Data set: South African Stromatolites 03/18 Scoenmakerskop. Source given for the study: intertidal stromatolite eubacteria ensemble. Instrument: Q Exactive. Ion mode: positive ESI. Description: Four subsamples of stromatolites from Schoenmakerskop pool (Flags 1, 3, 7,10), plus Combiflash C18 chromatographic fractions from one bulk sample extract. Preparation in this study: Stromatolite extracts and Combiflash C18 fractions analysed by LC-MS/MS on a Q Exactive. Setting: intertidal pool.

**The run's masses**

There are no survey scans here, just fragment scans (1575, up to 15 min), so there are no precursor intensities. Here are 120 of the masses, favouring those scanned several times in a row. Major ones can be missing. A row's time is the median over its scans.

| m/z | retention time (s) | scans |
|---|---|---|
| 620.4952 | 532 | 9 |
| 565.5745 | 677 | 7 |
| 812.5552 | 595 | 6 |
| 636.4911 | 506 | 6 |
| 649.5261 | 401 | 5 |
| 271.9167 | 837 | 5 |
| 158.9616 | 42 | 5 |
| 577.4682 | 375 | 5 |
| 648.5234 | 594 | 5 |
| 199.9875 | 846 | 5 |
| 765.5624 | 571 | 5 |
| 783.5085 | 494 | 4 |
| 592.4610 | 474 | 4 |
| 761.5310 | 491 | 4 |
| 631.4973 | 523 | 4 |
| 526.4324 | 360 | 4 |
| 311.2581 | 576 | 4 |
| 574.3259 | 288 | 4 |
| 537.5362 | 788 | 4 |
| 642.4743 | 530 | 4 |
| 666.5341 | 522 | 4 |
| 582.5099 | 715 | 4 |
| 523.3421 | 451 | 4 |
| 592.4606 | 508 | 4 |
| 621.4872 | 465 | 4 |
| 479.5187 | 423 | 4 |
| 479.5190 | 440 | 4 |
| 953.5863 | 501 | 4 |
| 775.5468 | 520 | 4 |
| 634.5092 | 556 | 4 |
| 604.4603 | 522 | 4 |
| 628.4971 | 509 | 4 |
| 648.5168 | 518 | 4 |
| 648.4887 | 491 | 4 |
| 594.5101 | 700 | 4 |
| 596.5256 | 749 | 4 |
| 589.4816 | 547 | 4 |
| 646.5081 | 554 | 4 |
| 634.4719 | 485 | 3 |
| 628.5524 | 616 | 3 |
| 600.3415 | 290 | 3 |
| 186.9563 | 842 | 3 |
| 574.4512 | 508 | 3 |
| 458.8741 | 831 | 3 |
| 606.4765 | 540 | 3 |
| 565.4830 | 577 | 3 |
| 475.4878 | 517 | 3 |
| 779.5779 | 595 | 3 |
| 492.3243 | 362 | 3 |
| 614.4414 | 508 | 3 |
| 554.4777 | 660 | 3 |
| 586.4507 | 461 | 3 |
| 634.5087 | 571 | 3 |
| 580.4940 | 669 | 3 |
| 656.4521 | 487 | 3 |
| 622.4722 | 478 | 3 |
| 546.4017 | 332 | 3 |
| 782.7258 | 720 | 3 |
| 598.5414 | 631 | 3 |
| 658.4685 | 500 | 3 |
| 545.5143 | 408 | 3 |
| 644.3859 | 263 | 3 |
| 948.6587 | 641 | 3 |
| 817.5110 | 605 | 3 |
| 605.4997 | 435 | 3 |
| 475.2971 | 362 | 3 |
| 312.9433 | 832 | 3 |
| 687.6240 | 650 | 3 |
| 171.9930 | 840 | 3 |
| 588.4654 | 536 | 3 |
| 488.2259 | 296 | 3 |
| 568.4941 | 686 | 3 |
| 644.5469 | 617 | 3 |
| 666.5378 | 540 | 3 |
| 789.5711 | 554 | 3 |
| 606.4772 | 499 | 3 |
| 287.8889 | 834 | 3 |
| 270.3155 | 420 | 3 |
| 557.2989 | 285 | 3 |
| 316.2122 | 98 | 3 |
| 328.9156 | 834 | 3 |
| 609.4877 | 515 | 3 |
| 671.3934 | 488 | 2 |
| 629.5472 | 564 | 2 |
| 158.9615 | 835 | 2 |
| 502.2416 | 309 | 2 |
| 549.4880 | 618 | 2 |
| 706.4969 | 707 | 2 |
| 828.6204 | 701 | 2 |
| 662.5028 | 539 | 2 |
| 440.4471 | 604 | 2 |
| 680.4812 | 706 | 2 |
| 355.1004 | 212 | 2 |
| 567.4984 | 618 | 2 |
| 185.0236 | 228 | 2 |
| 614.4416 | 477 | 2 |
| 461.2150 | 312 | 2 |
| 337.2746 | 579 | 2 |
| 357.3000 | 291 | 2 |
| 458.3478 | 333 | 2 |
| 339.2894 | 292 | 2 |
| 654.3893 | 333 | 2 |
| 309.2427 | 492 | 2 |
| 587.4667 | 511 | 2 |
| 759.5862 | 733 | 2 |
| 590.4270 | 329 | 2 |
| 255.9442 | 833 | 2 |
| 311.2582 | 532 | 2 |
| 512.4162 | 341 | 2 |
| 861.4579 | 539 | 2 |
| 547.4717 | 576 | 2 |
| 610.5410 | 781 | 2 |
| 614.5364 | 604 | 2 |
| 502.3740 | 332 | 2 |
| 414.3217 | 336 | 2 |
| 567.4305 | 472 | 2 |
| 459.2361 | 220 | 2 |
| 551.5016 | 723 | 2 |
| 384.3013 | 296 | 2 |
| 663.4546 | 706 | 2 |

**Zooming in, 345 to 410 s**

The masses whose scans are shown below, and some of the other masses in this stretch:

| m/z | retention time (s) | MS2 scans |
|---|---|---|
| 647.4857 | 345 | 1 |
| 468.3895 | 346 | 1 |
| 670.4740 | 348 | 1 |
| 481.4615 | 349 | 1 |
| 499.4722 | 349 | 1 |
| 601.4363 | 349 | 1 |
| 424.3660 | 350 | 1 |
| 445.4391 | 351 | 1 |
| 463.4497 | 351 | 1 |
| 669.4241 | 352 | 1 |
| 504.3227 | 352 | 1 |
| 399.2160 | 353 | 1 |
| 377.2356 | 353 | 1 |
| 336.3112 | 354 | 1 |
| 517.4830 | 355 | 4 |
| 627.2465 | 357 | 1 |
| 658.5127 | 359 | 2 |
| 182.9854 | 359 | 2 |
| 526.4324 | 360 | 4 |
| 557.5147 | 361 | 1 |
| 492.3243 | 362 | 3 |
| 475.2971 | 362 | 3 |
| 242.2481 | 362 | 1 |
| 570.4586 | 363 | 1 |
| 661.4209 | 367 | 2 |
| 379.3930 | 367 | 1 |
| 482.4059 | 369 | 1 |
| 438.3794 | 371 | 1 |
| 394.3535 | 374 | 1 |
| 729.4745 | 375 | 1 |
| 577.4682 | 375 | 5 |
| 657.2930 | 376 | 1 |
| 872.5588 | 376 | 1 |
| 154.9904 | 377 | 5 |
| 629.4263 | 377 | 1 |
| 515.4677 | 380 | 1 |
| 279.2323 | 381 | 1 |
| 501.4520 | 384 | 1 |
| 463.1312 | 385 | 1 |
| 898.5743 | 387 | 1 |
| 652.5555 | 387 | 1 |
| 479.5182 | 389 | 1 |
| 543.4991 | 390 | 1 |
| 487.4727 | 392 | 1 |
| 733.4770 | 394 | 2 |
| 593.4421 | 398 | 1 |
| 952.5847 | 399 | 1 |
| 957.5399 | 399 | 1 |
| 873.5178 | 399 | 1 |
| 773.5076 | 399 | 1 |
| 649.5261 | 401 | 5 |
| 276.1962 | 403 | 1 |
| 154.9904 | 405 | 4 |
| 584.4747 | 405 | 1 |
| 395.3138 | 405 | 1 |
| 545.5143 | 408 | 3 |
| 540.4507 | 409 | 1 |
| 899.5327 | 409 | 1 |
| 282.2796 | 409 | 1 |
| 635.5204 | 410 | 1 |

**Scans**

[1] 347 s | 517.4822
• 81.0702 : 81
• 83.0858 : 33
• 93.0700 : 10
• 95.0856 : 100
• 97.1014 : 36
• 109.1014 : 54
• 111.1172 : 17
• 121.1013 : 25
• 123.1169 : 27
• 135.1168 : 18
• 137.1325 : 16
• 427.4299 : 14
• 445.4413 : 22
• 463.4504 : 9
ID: Likely formula C31H64O5 ([M+H]+, ion C31H65O5+). Estimated probability 0.97.
Annotated peaks: m/z 463.4504 C31H59O2+; m/z 445.4413 C31H57O+; m/z 427.4299 C31H55+; m/z 137.1325 C10H17+; m/z 135.1168 C10H15+; m/z 111.1172 C8H15+; m/z 109.1014 C8H13+; m/z 97.1014 C7H13+; m/z 95.0856 C7H11+; m/z 93.0700 C7H9+; m/z 83.0858 C6H11+; m/z 81.0702 C6H9+

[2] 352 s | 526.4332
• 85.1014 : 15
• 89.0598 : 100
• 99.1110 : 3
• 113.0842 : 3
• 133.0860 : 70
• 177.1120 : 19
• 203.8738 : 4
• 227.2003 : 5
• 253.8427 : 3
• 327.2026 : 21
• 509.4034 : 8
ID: Likely formula C27H56O8 ([M+NH4]+, ion C27H60NO8+). Estimated probability 0.97.
Annotated peaks: m/z 509.4034 C27H57O8+; m/z 327.2026 C14H31O8+; m/z 227.2003 C14H27O2+; m/z 85.1014 C6H13+
Chance of each structure for C27H56O8 [M+NH4]+: CCCCCCCCCCCCCOCCOCCOCCOCCOCCOCCOCCO, p=0.19; CCCCCCCCCCCC(C)OCCOCCOCCOCCOCCOCCOCCO (in silico), p=0.10; something else, p=0.71

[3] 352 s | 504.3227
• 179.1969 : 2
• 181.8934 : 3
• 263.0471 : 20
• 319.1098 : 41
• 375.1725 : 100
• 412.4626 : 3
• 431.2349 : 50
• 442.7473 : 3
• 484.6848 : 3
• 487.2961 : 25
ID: [M+NH4]+ of C29H43O4P; best candidate, uncertain: CC(C)(C)c1cc2c(c(C(C)(C)C)c1)OP(=O)(O)Oc1c(cc(C(C)(C)C)cc1C(C)(C)C)C2. Estimated probability 0.63.
Annotated peaks: m/z 487.2961 C29H44O4P+; m/z 431.2349 C25H36O4P+; m/z 375.1725 C21H28O4P+; m/z 319.1098 C17H20O4P+; m/z 263.0471 C13H12O4P+
Chance of each structure for C29H43O4P [M+NH4]+: CC(C)(C)c1cc2c(c(C(C)(C)C)c1)OP(=O)(O)Oc1c(cc(C(C)(C)C)cc1C(C)(C)C)C2, p=0.63; something else, p=0.37

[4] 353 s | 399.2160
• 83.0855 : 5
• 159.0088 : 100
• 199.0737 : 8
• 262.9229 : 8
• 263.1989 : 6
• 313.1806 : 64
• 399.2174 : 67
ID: Best ion formula, uncertain: C19H36NaO5S+. Estimated probability 0.71.
Annotated peaks: m/z 399.2174 C19H36NaO5S+ precursor; m/z 313.1806 C15H30NaO3S+; m/z 263.1989 C15H28NaO2+; m/z 83.0855 C6H11+

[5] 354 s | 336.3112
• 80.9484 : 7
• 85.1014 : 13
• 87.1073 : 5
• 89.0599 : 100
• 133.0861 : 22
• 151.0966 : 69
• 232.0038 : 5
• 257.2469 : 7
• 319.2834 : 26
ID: [M+NH4]+ of C18H38O4; a weak lead is Triethylene Glycol Monododecyl Ether, CCCCCCCCCCCCOCCOCCOCCO or something close to it. Estimated probability 0.62.
Annotated peaks: m/z 319.2834 C18H39O4+; m/z 257.2469 C16H33O2+; m/z 151.0966 C6H15O4+; m/z 85.1014 C6H13+

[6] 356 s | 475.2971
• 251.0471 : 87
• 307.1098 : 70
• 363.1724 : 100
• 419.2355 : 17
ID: Likely formula C28H43O4P ([M+H]+, ion C28H44O4P+). Estimated probability 0.99. Class: Organic phosphoric acids and derivatives.
Annotated peaks: m/z 419.2355 C24H36O4P+; m/z 363.1724 C20H28O4P+; m/z 307.1098 C16H20O4P+; m/z 251.0471 C12H12O4P+
Chance of each structure for C28H43O4P [M+H]+: bis(2,4-ditert-butylphenyl) hydrogen phosphate, CC(C)(C)c1ccc(OP(=O)(O)Oc2ccc(C(C)(C)C)cc2C(C)(C)C)c(C(C)(C)C)c1, p=0.36; something else, p=0.64

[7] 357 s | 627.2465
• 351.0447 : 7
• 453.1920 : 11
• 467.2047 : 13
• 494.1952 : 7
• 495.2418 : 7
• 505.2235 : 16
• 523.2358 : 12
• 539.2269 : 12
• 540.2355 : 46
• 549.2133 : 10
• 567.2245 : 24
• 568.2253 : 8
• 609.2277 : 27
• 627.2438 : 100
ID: Likely formula C34H34N4O8 ([M+H]+, ion C34H35N4O8+).

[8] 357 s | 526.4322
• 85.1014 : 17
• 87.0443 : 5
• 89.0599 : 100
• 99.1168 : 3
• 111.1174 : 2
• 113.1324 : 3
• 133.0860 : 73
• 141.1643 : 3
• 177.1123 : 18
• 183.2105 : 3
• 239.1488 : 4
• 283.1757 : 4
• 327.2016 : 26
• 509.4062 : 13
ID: Likely formula C27H56O8 ([M+NH4]+, ion C27H60NO8+). Estimated probability 0.98.
Annotated peaks: m/z 509.4062 C27H57O8+; m/z 327.2016 C14H31O8+; m/z 87.0443 C4H7O2+; m/z 85.1014 C6H13+
Chance of each structure for C27H56O8 [M+NH4]+: CCCCCCCCCCCCCOCCOCCOCCOCCOCCOCCOCCO, p=0.19; CCCCCCCCCCCC(C)OCCOCCOCCOCCOCCOCCOCCO (in silico), p=0.10; something else, p=0.71

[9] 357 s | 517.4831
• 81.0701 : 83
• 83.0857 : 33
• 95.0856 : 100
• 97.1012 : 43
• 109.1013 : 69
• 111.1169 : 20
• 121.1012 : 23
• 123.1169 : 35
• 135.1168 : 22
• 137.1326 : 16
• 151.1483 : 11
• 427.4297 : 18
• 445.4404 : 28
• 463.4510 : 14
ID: Likely formula C31H64O5 ([M+H]+, ion C31H65O5+). Estimated probability 0.97.
Annotated peaks: m/z 463.4510 C31H59O2+; m/z 445.4404 C31H57O+; m/z 427.4297 C31H55+; m/z 151.1483 C11H19+; m/z 137.1326 C10H17+; m/z 135.1168 C10H15+; m/z 111.1169 C8H15+; m/z 109.1013 C8H13+; m/z 97.1012 C7H13+; m/z 95.0856 C7H11+; m/z 83.0857 C6H11+; m/z 81.0701 C6H9+

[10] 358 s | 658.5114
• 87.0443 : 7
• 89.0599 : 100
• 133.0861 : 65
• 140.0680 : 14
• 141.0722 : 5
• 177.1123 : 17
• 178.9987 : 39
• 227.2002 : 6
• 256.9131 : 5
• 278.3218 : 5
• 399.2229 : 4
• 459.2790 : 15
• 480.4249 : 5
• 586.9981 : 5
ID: Likely formula C33H68O11 ([M+NH4]+, ion C33H72NO11+). Estimated probability 0.75.
Annotated peaks: m/z 459.2790 C20H43O11+; m/z 227.2002 C14H27O2+; m/z 177.1123 C8H17O4+; m/z 133.0861 C6H13O3+; m/z 89.0599 C4H9O2+; m/z 87.0443 C4H7O2+
Chance of each structure for C33H68O11 [M+NH4]+: C13-Alcohol-10-ethoxylate, CCCCCCCCCCCCCOCCOCCOCCOCCOCCOCCOCCOCCOCCOCCO, p=0.22; CCCCCCCCCCCC(C)OCCOCCOCCOCCOCCOCCOCCOCCOCCOCCO, p=0.20; CC(C)CCCCCCCCCCOCCOCCOCCOCCOCCOCCOCCOCCOCCOCCO, p=0.05; something else, p=0.53

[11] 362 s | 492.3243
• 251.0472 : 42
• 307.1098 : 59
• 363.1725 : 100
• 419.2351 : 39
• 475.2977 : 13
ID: Comes out with scan 6, and the two masses fit one molecule, C28H43O4P, as [M+H]+ there and [M+NH4]+ here. [M+NH4]+ of C28H43O4P; best candidate, uncertain: bis(2,4-ditert-butylphenyl) hydrogen phosphate, CC(C)(C)c1ccc(OP(=O)(O)Oc2ccc(C(C)(C)C)cc2C(C)(C)C)c(C(C)(C)C)c1. Estimated probability 0.64.
Annotated peaks: m/z 475.2977 C28H44O4P+; m/z 419.2351 C24H36O4P+; m/z 363.1725 C20H28O4P+; m/z 307.1098 C16H20O4P+; m/z 251.0472 C12H12O4P+
Chance of each structure for C28H43O4P [M+NH4]+: bis(2,4-ditert-butylphenyl) hydrogen phosphate, CC(C)(C)c1ccc(OP(=O)(O)Oc2ccc(C(C)(C)C)cc2C(C)(C)C)c(C(C)(C)C)c1, p=0.64; bis(2,6-ditert-butylphenyl) hydrogen phosphate, CC(C)(C)c1cccc(C(C)(C)C)c1OP(=O)(O)Oc1c(C(C)(C)C)cccc1C(C)(C)C, p=0.04; bis(3,5-ditert-butylphenyl) hydrogen phosphate, CC(C)(C)c1cc(OP(=O)(O)Oc2cc(C(C)(C)C)cc(C(C)(C)C)c2)cc(C(C)(C)C)c1, p=0.03; something else, p=0.29

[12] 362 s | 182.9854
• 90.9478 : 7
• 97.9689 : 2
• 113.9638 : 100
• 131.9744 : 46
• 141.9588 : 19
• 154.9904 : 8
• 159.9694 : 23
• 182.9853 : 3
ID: Likely inorganic or metal-containing ion. Estimated probability 0.80.

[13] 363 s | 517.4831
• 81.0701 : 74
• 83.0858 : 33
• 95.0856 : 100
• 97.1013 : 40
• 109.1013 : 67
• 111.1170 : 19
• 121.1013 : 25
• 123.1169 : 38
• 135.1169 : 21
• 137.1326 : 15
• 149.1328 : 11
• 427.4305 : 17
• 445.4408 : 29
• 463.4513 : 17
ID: Likely formula C31H64O5 ([M+H]+, ion C31H65O5+). Estimated probability 0.97. Class: Fatty Acyls.
Annotated peaks: m/z 463.4513 C31H59O2+; m/z 445.4408 C31H57O+; m/z 427.4305 C31H55+; m/z 149.1328 C11H17+; m/z 137.1326 C10H17+; m/z 135.1169 C10H15+; m/z 111.1170 C8H15+; m/z 109.1013 C8H13+; m/z 97.1013 C7H13+; m/z 95.0856 C7H11+; m/z 83.0858 C6H11+; m/z 81.0701 C6H9+

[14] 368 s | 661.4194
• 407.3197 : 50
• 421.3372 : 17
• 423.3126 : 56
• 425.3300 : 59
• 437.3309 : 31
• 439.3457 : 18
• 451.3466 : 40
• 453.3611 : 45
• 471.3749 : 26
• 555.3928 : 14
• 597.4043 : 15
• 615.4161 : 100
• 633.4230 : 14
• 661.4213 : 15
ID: Mass differences fit CO to 633.4230, CH2O2 + H2O to 597.4043.

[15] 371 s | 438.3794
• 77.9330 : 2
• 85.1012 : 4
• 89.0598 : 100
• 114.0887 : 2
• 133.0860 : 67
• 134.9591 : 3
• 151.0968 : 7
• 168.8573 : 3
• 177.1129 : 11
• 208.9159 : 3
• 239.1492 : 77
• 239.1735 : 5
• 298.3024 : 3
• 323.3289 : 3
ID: Likely formula C23H48O6 ([M+NH4]+, ion C23H52NO6+). Estimated probability 0.88.
Annotated peaks: m/z 239.1492 C10H23O6+; m/z 151.0968 C6H15O4+
Chance of each structure for C23H48O6 [M+NH4]+: 2-[2-[2-[2-(2-tridecoxyethoxy)ethoxy]ethoxy]ethoxy]ethanol, CCCCCCCCCCCCCOCCOCCOCCOCCOCCO, p=0.20; CCCCCCCCCCCC(C)OCCOCCOCCOCCOCCO (in silico), p=0.11; something else, p=0.69

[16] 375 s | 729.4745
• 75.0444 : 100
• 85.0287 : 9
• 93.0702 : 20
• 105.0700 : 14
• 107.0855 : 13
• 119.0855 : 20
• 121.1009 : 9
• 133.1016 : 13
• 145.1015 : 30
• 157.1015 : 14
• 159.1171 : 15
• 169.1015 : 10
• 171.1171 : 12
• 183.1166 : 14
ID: Best ion formula, uncertain: C46H65O7+. Estimated probability 0.81.
Annotated peaks: m/z 183.1166 C14H15+; m/z 171.1171 C13H15+; m/z 169.1015 C13H13+; m/z 159.1171 C12H15+; m/z 157.1015 C12H13+; m/z 145.1015 C11H13+; m/z 133.1016 C10H13+; m/z 119.0855 C9H11+; m/z 107.0855 C8H11+; m/z 105.0700 C8H9+; m/z 93.0702 C7H9+; m/z 85.0287 C4H5O2+; m/z 75.0444 C3H7O2+

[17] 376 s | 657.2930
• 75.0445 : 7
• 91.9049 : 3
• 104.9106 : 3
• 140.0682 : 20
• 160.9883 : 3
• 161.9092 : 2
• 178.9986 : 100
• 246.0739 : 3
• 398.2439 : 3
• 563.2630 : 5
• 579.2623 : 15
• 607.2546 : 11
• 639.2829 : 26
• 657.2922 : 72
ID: Best ion formula, uncertain: C36H41N4O8+. Estimated probability 0.51.
Annotated peaks: m/z 657.2922 C36H41N4O8+ precursor; m/z 639.2829 C36H39N4O7+; m/z 607.2546 C35H35N4O6+; m/z 75.0445 C3H7O2+
Chance of each structure for C36H40N4O8 [M+H]+: Cc1c2[nH]c(c1CCC(=O)O)C=c1[nH]c(c(CCC(=O)O)c1C)=Cc1[nH]c(c(CCC(=O)O)c1C)C=c1[nH]c(c(CCC(=O)O)c1C)=C2, p=0.44; something else, p=0.56

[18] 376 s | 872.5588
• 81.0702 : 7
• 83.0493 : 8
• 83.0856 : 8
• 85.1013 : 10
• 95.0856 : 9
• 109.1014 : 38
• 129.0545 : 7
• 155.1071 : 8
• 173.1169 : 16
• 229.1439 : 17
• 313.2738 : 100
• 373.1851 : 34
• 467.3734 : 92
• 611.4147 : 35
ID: By mass alone: 155.1071 C9H15O2+, 129.0545 C6H9O3+, 109.1014 C8H13+, 95.0856 C7H11+, 85.1013 C6H13+, 83.0856 C6H11+, 83.0493 C5H7O+, 81.0702 C6H9+.

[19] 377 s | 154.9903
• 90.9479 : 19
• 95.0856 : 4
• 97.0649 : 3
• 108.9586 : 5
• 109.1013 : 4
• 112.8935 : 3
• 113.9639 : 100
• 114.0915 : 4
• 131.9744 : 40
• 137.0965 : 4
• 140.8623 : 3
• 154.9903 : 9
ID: Likely iron adduct ion: FeC4H7N2O+. Estimated probability 0.92.

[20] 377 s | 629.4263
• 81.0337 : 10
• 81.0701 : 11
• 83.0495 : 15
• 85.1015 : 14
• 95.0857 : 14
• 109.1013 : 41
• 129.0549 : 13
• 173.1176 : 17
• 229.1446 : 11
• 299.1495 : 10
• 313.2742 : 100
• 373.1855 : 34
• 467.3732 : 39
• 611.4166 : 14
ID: Best ion formula, uncertain: C34H61O10+. Estimated probability 0.85.
Annotated peaks: m/z 611.4166 C34H59O9+; m/z 467.3732 C28H51O5+; m/z 373.1855 C18H29O8+; m/z 313.2742 C19H37O3+; m/z 299.1495 C15H23O6+; m/z 229.1446 C12H21O4+; m/z 173.1176 C9H17O3+; m/z 129.0549 C6H9O3+; m/z 109.1013 C8H13+; m/z 95.0857 C7H11+; m/z 85.1015 C6H13+; m/z 83.0495 C5H7O+; m/z 81.0701 C6H9+; m/z 81.0337 C5H5O+

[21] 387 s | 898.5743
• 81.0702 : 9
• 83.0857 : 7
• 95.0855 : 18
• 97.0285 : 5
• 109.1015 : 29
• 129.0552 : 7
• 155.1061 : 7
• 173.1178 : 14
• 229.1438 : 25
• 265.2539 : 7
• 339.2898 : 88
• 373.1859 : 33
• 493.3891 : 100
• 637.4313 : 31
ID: By mass alone: 173.1178 C9H17O3+, 129.0552 C6H9O3+, 109.1015 C8H13+, 97.0285 C5H5O2+, 95.0855 C7H11+, 83.0857 C6H11+, 81.0702 C6H9+.

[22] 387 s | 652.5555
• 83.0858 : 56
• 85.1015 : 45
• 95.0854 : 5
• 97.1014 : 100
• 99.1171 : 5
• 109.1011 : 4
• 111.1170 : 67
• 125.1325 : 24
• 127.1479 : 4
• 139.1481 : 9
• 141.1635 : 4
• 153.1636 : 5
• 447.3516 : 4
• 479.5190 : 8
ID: By mass alone: 153.1636 C11H21+, 139.1481 C10H19+, 125.1325 C9H17+, 111.1170 C8H15+, 99.1171 C7H15+, 97.1014 C7H13+, 85.1015 C6H13+, 83.0858 C6H11+.

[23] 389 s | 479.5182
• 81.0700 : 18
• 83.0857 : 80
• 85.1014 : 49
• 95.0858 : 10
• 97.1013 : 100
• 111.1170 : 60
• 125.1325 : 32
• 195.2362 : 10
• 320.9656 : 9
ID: Likely formula C33H66O ([M+H]+, ion C33H67O+). Estimated probability 0.85.
Annotated peaks: m/z 125.1325 C9H17+; m/z 111.1170 C8H15+; m/z 97.1013 C7H13+; m/z 95.0858 C7H11+; m/z 85.1014 C6H13+; m/z 83.0857 C6H11+; m/z 81.0700 C6H9+

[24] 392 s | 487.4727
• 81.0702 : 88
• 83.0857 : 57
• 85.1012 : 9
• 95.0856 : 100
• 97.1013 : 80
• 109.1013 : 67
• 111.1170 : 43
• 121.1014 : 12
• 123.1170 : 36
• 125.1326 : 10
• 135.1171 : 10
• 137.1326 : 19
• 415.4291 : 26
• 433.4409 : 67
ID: [M+H]+ of C30H62O4; a weak lead is triacontane-1,3,27,29-tetrol, CC(O)CC(O)CCCCCCCCCCCCCCCCCCCCCCCC(O)CCO or something close to it. Estimated probability 0.51.
Annotated peaks: m/z 433.4409 C30H57O+; m/z 415.4291 C30H55+; m/z 137.1326 C10H17+; m/z 135.1171 C10H15+; m/z 125.1326 C9H17+; m/z 111.1170 C8H15+; m/z 109.1013 C8H13+; m/z 97.1013 C7H13+; m/z 95.0856 C7H11+; m/z 85.1012 C6H13+; m/z 83.0857 C6H11+; m/z 81.0702 C6H9+
Chance of each structure for C30H62O4 [M+H]+: triacontane-1,3,27,29-tetrol, CC(O)CC(O)CCCCCCCCCCCCCCCCCCCCCCCC(O)CCO, p=0.14; something else, p=0.86

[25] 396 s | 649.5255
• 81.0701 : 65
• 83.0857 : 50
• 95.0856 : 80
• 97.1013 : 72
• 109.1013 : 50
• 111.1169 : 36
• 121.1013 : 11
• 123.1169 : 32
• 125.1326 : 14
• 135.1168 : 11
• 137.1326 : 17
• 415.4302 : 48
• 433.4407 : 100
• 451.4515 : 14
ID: Likely formula C36H72O9 ([M+H]+, ion C36H73O9+). Estimated probability 0.99. Class: Fatty Acyls.
Annotated peaks: m/z 451.4515 C30H59O2+; m/z 137.1326 C10H17+; m/z 135.1168 C10H15+; m/z 125.1326 C9H17+; m/z 111.1169 C8H15+; m/z 109.1013 C8H13+; m/z 97.1013 C7H13+; m/z 95.0856 C7H11+; m/z 83.0857 C6H11+; m/z 81.0701 C6H9+
Chance of each structure for C36H72O9 [M+H]+: 1-(O-glucopyranosyl)-(1,3R,27S,29R)-triacontanetetrol, CC(O)CC(O)CCCCCCCCCCCCCCCCCCCCCCCC(O)CCOC1OC(CO)C(O)C(O)C1O, p=0.53; something else, p=0.47

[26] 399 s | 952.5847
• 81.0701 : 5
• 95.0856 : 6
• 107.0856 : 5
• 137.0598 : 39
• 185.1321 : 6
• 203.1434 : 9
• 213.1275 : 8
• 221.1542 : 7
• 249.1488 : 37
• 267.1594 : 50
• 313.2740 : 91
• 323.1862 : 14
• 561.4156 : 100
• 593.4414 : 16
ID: By mass alone: 107.0856 C8H11+, 95.0856 C7H11+, 81.0701 C6H9+.

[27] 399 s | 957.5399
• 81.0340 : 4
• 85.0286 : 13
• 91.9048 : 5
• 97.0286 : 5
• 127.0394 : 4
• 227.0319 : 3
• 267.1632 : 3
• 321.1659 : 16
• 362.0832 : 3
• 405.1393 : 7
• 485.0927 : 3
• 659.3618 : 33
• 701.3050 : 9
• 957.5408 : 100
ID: By mass alone: 127.0394 C6H7O3+, 97.0286 C5H5O2+, 85.0286 C4H5O2+, 81.0340 C5H5O+.

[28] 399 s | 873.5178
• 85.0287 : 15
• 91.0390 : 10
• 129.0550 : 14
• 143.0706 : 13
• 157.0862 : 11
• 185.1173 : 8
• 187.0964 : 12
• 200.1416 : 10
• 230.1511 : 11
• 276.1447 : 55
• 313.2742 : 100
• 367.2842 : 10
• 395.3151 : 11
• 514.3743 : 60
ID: By mass alone: 157.0862 C8H13O3+, 143.0706 C7H11O3+, 129.0550 C6H9O3+, 91.0390 C3H7O3+, 85.0287 C4H5O2+.

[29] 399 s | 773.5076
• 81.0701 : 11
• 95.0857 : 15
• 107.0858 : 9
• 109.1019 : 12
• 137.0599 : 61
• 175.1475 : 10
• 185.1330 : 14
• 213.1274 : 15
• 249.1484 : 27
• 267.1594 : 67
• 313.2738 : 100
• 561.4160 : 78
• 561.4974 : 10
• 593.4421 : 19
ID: Best ion formula, uncertain: C41H73O13+. Estimated probability 0.65.
Annotated peaks: m/z 593.4421 C35H61O7+; m/z 561.4160 C34H57O6+; m/z 313.2738 C19H37O3+; m/z 267.1594 C15H23O4+; m/z 249.1484 C15H21O3+; m/z 213.1274 C15H17O+; m/z 185.1330 C14H17+; m/z 175.1475 C13H19+; m/z 137.0599 C8H9O2+; m/z 109.1019 C8H13+; m/z 107.0858 C8H11+; m/z 95.0857 C7H11+; m/z 81.0701 C6H9+

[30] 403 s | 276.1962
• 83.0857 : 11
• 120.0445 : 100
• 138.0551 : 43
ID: [M+H]+ of C17H25NO2; best candidate, uncertain: Menthyl anthranilate, CC1CCC(C(C)C)C(OC(=O)c2ccccc2N)C1. Estimated probability 0.69. Class: Prenol lipids.
Annotated peaks: m/z 138.0551 C7H8NO2+; m/z 120.0445 C7H6NO+; m/z 83.0857 C6H11+
Chance of each structure for C17H25NO2 [M+H]+: Menthyl anthranilate, CC1CCC(C(C)C)C(OC(=O)c2ccccc2N)C1, p=0.69; Citronellyl anthranilate, CC(C)=CCCC(C)CCOC(=O)c1ccccc1N, p=0.15; something else, p=0.16

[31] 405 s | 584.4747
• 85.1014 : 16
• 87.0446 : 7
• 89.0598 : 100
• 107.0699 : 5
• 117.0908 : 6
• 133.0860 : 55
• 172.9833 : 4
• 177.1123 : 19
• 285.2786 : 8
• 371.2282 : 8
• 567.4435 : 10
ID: [M+NH4]+ of C30H62O9; a weak lead is CCCCCCCCCCCCCCOCCOCCOCCOCCOCCOCCOCCOCCO or something close to it. Estimated probability 0.65.
Annotated peaks: m/z 371.2282 C16H35O9+; m/z 285.2786 C18H37O2+; m/z 177.1123 C8H17O4+; m/z 133.0860 C6H13O3+; m/z 117.0908 C6H13O2+; m/z 107.0699 C4H11O3+; m/z 89.0598 C4H9O2+; m/z 87.0446 C4H7O2+; m/z 85.1014 C6H13+

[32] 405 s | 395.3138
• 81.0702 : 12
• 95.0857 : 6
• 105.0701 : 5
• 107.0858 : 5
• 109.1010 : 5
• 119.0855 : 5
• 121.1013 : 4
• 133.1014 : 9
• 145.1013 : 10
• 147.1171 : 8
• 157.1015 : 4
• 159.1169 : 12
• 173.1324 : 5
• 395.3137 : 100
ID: Candidate ion formulas, none certain: C22H44NaO4+, score 0.09. By mass alone: 173.1324 C13H17+, 159.1169 C12H15+, 157.1015 C12H13+, 147.1171 C11H15+, 145.1013 C11H13+, 133.1014 C10H13+, 119.0855 C9H11+, 109.1010 C8H13+, 107.0858 C8H11+, 105.0701 C8H9+, 95.0857 C7H11+, 81.0702 C6H9+.

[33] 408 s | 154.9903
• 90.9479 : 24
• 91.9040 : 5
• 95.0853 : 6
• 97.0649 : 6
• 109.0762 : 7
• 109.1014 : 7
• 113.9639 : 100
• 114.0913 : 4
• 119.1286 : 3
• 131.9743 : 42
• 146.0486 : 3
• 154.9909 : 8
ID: Likely iron adduct ion: FeC4H7N2O+. Estimated probability 0.92.

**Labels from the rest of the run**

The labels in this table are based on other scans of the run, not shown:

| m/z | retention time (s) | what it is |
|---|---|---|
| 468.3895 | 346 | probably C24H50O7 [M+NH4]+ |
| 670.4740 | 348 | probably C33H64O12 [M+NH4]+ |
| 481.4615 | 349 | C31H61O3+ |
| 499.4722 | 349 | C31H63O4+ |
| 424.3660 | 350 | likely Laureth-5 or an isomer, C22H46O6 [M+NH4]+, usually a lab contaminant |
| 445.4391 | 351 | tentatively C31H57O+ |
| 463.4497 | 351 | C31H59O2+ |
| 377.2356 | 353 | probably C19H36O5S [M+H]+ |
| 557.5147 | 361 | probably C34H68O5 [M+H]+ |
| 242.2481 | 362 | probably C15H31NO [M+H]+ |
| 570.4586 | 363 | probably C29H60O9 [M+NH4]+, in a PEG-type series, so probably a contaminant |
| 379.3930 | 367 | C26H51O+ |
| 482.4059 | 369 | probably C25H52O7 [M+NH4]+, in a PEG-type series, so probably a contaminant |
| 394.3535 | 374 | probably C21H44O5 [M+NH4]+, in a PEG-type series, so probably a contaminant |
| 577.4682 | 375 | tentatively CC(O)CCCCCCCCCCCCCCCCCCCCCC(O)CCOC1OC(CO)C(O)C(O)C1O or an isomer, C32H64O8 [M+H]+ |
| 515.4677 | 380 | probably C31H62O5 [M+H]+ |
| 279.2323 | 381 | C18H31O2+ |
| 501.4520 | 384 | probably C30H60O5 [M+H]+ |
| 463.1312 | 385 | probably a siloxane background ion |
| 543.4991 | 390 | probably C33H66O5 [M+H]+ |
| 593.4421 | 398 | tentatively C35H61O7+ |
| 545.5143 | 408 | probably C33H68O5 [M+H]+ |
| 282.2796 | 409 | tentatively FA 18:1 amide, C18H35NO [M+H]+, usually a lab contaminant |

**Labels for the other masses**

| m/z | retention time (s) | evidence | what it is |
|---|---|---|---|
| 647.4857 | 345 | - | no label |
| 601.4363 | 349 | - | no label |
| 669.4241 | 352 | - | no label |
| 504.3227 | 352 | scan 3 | tentatively CC(C)(C)c1cc2c(c(C(C)(C)C)c1)OP(=O)(O)Oc1c(cc(C(C)(C)C)cc1C(C)(C)C)C2, C29H43O4P [M+NH4]+, usually a lab contaminant |
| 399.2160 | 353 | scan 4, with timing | probably [M+Na]+ of the molecule that gives 377.2356 (C19H36O5S) |
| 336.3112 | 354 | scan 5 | tentatively Triethylene Glycol Monododecyl Ether or an isomer, C18H38O4 [M+NH4]+, usually a lab contaminant |
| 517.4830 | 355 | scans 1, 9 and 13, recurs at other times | probably C31H64O5 [M+H]+ (perhaps background, or a peak's tail) |
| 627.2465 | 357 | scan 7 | probably C34H34N4O8 [M+H]+ |
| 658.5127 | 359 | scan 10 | probably C33H68O11 [M+NH4]+ |
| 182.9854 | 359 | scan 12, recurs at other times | probably an inorganic or metal-containing ion (perhaps background, or a peak's tail) |
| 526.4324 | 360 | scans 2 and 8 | probably C27H56O8 [M+NH4]+, in a PEG-type series, so probably a contaminant |
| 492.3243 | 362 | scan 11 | tentatively bis(2,4-ditert-butylphenyl) hydrogen phosphate, C28H43O4P [M+NH4]+, usually a lab contaminant |
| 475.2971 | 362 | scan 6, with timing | probably [M+H]+ of the molecule that gives 492.3243 (C28H43O4P), usually a lab contaminant |
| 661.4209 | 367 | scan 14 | no label |
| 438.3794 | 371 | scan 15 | probably C23H48O6 [M+NH4]+, in a PEG-type series, so probably a contaminant |
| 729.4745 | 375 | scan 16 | tentatively C46H65O7+ |
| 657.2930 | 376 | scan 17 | tentatively C36H41N4O8+ |
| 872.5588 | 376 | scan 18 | no label |
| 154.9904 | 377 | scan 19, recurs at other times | probably an iron adduct ion (perhaps background, or a peak's tail) |
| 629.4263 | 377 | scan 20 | tentatively C34H61O10+ |
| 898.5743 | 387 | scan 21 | no label |
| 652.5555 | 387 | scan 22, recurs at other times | no label (perhaps background, or a peak's tail) |
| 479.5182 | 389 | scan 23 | probably C33H66O [M+H]+ |
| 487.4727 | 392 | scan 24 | tentatively triacontane-1,3,27,29-tetrol or an isomer, C30H62O4 [M+H]+ |
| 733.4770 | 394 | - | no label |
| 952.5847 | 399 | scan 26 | no label |
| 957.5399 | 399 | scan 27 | no label |
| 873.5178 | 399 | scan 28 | no label |
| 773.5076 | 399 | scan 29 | tentatively C41H73O13+ |
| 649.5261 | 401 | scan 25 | probably C36H72O9 [M+H]+ |
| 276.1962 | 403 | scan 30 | tentatively Menthyl anthranilate, C17H25NO2 [M+H]+ |
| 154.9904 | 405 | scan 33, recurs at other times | probably an iron adduct ion (perhaps background, or a peak's tail) |
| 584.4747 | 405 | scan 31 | tentatively CCCCCCCCCCCCCCOCCOCCOCCOCCOCCOCCOCCOCCO or an isomer, C30H62O9 [M+NH4]+, usually a lab contaminant |
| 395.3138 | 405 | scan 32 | no label |
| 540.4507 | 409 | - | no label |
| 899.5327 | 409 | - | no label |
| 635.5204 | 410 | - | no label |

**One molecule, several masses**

- At 353 s, 2 masses probably come from one molecule, C19H36O5S: 377.2356 [M+H]+ and 399.2160 [M+Na]+.
- At 362 s, 2 masses probably come from one molecule, tentatively bis(2,4-ditert-butylphenyl) hydrogen phosphate (C28H43O4P), usually a lab contaminant: 492.3243 [M+NH4]+ and 475.2971 [M+H]+.